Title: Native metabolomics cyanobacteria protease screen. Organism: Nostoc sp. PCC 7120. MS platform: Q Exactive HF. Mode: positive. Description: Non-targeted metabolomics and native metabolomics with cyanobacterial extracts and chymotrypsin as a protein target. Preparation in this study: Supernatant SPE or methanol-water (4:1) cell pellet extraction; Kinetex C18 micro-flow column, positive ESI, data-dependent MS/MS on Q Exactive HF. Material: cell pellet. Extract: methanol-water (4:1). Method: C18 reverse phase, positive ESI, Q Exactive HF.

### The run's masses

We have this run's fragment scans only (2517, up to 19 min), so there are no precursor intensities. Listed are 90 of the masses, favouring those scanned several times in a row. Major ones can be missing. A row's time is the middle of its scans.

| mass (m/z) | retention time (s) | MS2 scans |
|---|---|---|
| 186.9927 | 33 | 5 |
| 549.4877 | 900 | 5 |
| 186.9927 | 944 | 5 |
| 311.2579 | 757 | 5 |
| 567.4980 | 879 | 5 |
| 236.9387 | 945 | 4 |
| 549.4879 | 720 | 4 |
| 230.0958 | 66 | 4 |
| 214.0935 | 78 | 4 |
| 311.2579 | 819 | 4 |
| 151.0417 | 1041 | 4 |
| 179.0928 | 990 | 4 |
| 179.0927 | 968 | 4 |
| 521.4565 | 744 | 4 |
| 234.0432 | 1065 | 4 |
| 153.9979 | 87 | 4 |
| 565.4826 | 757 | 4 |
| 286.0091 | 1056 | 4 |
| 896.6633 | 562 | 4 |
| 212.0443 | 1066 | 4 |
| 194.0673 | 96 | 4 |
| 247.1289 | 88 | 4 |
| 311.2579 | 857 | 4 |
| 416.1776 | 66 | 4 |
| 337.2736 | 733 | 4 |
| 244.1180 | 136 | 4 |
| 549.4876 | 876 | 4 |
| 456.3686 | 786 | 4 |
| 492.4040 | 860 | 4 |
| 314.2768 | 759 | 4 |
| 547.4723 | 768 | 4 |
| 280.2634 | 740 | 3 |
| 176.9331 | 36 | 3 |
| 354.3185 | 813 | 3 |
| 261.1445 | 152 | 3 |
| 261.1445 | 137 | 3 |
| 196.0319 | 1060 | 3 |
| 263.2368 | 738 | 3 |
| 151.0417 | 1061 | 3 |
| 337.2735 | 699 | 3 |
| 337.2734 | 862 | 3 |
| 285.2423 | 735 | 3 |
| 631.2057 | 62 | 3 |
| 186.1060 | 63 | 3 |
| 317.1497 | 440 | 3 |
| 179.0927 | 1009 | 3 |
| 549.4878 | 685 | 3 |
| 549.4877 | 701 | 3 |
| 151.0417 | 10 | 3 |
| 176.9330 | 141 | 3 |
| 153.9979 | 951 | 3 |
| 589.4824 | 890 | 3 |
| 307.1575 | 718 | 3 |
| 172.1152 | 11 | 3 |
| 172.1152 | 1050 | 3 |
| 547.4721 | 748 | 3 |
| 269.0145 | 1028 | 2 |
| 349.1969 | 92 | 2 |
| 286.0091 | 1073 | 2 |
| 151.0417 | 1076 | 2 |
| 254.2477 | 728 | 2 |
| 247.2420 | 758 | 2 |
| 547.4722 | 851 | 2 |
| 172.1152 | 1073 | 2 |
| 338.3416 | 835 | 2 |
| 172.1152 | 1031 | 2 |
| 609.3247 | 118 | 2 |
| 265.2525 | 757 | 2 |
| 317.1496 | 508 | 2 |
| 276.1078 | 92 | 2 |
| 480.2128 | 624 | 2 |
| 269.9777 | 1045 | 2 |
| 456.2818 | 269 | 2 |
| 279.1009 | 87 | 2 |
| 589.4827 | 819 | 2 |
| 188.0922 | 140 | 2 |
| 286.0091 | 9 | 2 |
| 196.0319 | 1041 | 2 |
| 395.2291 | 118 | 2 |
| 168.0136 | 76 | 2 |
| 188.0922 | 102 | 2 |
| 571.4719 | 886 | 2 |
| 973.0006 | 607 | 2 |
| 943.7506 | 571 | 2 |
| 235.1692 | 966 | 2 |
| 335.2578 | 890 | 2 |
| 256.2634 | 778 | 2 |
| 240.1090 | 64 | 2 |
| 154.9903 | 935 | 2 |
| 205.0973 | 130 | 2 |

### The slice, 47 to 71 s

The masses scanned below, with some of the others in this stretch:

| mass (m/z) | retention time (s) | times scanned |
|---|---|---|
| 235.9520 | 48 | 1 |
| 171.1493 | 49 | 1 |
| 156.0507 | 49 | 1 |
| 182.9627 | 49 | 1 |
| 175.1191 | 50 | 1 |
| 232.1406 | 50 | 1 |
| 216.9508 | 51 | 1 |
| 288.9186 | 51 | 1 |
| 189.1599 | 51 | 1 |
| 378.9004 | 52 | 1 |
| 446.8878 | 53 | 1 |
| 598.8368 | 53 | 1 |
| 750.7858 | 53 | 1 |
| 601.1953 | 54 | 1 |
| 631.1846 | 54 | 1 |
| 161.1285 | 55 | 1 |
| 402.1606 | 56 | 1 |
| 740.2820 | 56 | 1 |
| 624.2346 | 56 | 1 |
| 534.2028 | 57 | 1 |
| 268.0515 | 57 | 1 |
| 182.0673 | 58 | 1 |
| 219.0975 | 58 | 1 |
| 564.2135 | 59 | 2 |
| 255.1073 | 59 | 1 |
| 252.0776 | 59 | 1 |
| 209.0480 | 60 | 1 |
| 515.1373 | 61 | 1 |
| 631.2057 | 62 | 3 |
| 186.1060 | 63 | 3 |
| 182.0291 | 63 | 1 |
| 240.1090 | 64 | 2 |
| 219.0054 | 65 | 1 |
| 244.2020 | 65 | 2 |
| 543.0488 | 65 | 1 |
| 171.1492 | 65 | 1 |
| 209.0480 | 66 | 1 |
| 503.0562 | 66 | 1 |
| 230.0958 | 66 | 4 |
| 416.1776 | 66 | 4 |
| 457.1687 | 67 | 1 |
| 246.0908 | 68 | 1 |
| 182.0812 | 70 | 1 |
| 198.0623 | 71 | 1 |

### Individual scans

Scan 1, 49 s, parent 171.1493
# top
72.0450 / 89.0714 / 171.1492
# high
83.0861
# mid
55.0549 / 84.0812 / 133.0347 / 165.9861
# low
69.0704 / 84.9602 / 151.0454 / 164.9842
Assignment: Fragment formulas: 89.0714 C3H9N2O+, 83.0861 C6H11+, 72.0450 C3H6NO+. Ion C9H19N2O+, likely [M+H]+ of C9H18N2O; structure open.
Ranked candidates for C9H18N2O [M+H]+:
- 3-Cyclohexyl-1,1-dimethylurea, CN(C)C(=O)NC1CCCCC1 0.28
- not listed 0.72

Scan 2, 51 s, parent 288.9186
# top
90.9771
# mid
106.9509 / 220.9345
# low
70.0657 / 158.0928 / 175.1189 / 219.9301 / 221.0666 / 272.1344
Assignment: Likely inorganic or metal-containing ion.

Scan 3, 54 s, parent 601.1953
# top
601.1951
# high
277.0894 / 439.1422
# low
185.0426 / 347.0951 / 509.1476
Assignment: Mass differences fit C12H20O10 to 277.0894. Tentatively OCC(O)COC1OC(CO)C(O)C(OC2OC(CO)C(OC3OC(CO)C(O)C(O)C3O)C(O)C2O)C1O or a related isomer (C21H38O18, [M+Na]+).

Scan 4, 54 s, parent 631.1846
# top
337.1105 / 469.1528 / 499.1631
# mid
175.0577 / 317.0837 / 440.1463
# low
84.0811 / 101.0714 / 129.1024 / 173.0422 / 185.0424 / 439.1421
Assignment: Tentative composition C25H36NaO17+.

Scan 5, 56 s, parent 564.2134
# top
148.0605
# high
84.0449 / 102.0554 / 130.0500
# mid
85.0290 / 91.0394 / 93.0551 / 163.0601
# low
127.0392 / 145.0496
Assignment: Low-mass fragments fit 130.0500 C5H8NO3+, 102.0554 C4H8NO2+, 93.0551 C3H9O3+, 91.0394 C3H7O3+, 84.0449 C4H6NO+. Often a marker: 84.0449 (glutamate or glutamine fragment); isomers are possible. No formula scored well. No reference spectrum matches.

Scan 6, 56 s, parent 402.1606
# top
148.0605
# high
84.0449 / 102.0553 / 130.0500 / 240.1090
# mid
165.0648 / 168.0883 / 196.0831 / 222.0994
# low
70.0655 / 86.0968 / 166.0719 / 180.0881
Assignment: Mass differences fit C6H10O5 to 240.1090. Tentative composition C15H24N5O8+. A better scan would help confirm this.

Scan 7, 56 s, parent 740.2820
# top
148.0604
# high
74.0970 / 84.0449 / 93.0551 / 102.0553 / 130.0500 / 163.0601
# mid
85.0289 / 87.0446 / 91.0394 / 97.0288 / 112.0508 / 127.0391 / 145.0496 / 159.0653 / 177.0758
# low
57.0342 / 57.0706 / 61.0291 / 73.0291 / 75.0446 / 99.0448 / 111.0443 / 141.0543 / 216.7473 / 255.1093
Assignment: Low-mass fragments fit 130.0500 C5H8NO3+, 102.0553 C4H8NO2+, 93.0551 C3H9O3+, 84.0449 C4H6NO+, 74.0970 C4H12N+. Often a marker: 84.0449 (glutamate or glutamine fragment); isomers are possible. No formula scored well. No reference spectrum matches.

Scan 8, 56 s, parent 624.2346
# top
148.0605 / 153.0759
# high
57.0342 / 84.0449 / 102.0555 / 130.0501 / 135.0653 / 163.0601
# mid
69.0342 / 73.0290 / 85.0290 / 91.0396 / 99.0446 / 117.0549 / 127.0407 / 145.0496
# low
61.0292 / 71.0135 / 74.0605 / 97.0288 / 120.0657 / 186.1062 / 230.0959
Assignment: Low-mass fragments fit 135.0653 C5H11O4+, 130.0501 C5H8NO3+, 102.0555 C4H8NO2+, 99.0446 C5H7O2+, 84.0449 C4H6NO+. Often a marker: 84.0449 (glutamate or glutamine fragment); isomers are possible. No formula scored well. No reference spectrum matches.

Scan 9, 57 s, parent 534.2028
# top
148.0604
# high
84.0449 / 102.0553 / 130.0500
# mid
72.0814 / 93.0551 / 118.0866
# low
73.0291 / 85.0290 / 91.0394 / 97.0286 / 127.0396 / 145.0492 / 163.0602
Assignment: Low-mass fragments fit 130.0500 C5H8NO3+, 118.0866 C5H12NO2+, 102.0553 C4H8NO2+, 84.0449 C4H6NO+, 72.0814 C4H10N+. Often a marker: 84.0449 (glutamate or glutamine fragment); isomers are possible. No formula scored well. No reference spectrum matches.

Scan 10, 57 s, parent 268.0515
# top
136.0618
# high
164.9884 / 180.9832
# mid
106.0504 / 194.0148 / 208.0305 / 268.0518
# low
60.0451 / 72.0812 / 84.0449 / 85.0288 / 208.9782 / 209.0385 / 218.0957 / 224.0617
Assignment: Mass differences fit C2H4O2 to 208.0305. The ion is C9H15KN3O2S+. Another ion of the same compound would help confirm this.

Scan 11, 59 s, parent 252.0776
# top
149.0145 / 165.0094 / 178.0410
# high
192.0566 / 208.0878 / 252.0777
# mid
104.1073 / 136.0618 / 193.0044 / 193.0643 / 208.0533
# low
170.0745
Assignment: Mass differences fit CO2 to 208.0878, C2H4O2 to 192.0566. Peaks explained: 208.0878 C8H15N3NaS+, 178.0410 C6H9N3NaS+, 165.0094 C5H6N2NaOS+, 149.0145 C5H6N2NaS+. Tentatively Ergothioneine, C[N+](C)(C)C(Cc1cnc([S-])[nH]1)C(=O)O (C9H15N3O2S, [M+Na]+). Class: Carboxylic acids and derivatives.
Ranked candidates for C9H15N3O2S [M+Na]+:
- Ergothioneine, C[N+](C)(C)C(Cc1cnc([S-])[nH]1)C(=O)O 0.51
- not listed 0.49

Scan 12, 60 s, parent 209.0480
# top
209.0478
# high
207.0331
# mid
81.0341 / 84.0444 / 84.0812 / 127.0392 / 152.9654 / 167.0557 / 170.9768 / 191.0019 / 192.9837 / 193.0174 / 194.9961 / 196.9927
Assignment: Likely siloxane background ion. A better scan would help confirm this.

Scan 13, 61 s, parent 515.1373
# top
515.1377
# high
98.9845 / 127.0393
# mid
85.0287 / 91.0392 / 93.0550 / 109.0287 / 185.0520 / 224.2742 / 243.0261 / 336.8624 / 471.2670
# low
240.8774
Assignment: Tentative composition C15H32O17P+. Another ion of the same compound would help confirm this.

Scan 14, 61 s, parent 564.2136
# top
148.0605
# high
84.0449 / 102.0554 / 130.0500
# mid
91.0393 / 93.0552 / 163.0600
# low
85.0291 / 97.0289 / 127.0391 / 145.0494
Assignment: Low-mass fragments fit 130.0500 C5H8NO3+, 102.0554 C4H8NO2+, 93.0552 C3H9O3+, 91.0393 C3H7O3+, 84.0449 C4H6NO+. Often a marker: 84.0449 (glutamate or glutamine fragment); isomers are possible. No formula scored well. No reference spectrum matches.

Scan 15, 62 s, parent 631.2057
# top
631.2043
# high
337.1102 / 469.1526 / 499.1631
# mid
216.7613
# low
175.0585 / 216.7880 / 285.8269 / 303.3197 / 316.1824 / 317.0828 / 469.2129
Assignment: Fragment formulas: 317.0828 C20H13O4+, 175.0585 C5H12NaO5+. Ion C22H40NaO19+, likely [M+Na]+ of C22H40O19; structure open.

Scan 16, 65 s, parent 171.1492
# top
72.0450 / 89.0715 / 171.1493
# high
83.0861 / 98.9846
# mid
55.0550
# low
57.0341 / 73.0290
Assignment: Fragment formulas: 89.0715 C3H9N2O+, 83.0861 C6H11+, 72.0450 C3H6NO+. Ion C9H19N2O+, likely [M+H]+ of C9H18N2O; structure open.
Ranked candidates for C9H18N2O [M+H]+:
- 3-Cyclohexyl-1,1-dimethylurea, CN(C)C(=O)NC1CCCCC1 0.28
- not listed 0.72

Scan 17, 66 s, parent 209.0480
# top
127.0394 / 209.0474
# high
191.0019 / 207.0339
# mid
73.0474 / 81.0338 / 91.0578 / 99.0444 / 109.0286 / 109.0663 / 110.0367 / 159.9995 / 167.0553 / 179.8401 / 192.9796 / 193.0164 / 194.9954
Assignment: Likely siloxane background ion. A better scan would help confirm this.

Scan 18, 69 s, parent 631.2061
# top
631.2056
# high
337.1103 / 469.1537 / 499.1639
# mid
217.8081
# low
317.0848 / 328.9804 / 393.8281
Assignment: Mass differences fit C6H10O5 to 469.1537. Fragment formulas: 499.1639 C17H32NaO15+, 469.1537 C16H30NaO14+, 317.0848 C11H18NaO9+. Ion C22H40NaO19+, likely [M+Na]+ of C22H40O19; structure open.

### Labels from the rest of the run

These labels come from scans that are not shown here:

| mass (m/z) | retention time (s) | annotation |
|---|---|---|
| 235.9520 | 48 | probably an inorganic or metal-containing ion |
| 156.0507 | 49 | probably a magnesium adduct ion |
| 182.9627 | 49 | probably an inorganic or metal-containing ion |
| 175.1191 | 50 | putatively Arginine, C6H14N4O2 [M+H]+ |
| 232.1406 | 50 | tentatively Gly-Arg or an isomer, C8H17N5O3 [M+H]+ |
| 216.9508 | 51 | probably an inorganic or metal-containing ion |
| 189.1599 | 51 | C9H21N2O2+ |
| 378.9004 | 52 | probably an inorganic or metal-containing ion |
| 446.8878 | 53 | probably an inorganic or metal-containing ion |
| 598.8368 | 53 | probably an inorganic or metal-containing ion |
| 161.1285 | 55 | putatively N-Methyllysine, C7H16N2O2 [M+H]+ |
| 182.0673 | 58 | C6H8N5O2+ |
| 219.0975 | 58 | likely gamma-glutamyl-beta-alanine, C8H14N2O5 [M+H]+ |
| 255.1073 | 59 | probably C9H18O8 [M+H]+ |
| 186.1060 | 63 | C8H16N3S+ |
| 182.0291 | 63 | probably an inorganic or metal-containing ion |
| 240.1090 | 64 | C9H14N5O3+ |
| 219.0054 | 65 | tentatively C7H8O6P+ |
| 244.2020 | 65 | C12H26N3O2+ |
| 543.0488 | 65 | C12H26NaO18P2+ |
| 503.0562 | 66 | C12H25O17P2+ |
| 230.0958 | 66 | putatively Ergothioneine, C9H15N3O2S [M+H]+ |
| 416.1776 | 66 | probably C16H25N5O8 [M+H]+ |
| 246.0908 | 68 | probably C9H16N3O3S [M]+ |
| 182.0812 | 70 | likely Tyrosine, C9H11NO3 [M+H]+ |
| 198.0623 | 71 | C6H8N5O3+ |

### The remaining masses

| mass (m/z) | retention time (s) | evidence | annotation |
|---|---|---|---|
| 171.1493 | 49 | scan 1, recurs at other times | probably C9H18N2O [M+H]+ (perhaps background, or a peak's tail) |
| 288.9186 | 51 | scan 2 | probably an inorganic or metal-containing ion |
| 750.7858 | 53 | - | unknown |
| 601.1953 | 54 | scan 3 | tentatively OCC(O)COC1OC(CO)C(O)C(OC2OC(CO)C(OC3OC(CO)C(O)C(O)C3O)C(O)C2O)C1O or an isomer, C21H38O18 [M+Na]+ |
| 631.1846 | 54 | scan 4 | tentatively C25H36NaO17+ |
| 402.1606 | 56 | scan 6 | tentatively C15H24N5O8+ |
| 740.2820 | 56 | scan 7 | unknown |
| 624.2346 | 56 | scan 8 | unknown |
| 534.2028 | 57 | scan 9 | unknown |
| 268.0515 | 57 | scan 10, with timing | probably [M+K]+ of the molecule that gives 252.0776 (tentatively Ergothioneine) |
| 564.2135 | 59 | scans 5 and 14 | unknown |
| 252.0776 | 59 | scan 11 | tentatively Ergothioneine, C9H15N3O2S [M+Na]+ |
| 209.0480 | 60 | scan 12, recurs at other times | probably a siloxane background ion (perhaps background, or a peak's tail) |
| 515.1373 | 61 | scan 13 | tentatively C15H32O17P+ |
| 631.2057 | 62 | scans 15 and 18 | probably C22H40O19 [M+Na]+ |
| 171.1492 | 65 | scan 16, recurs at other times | probably C9H18N2O [M+H]+ (perhaps background, or a peak's tail) |
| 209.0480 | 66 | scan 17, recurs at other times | probably a siloxane background ion (perhaps background, or a peak's tail) |
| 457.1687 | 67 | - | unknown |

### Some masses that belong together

- At 59 s, 2 masses probably come from one molecule, tentatively Ergothioneine (C9H15N3O2S): 252.0776 [M+Na]+ and 268.0515 [M+K]+.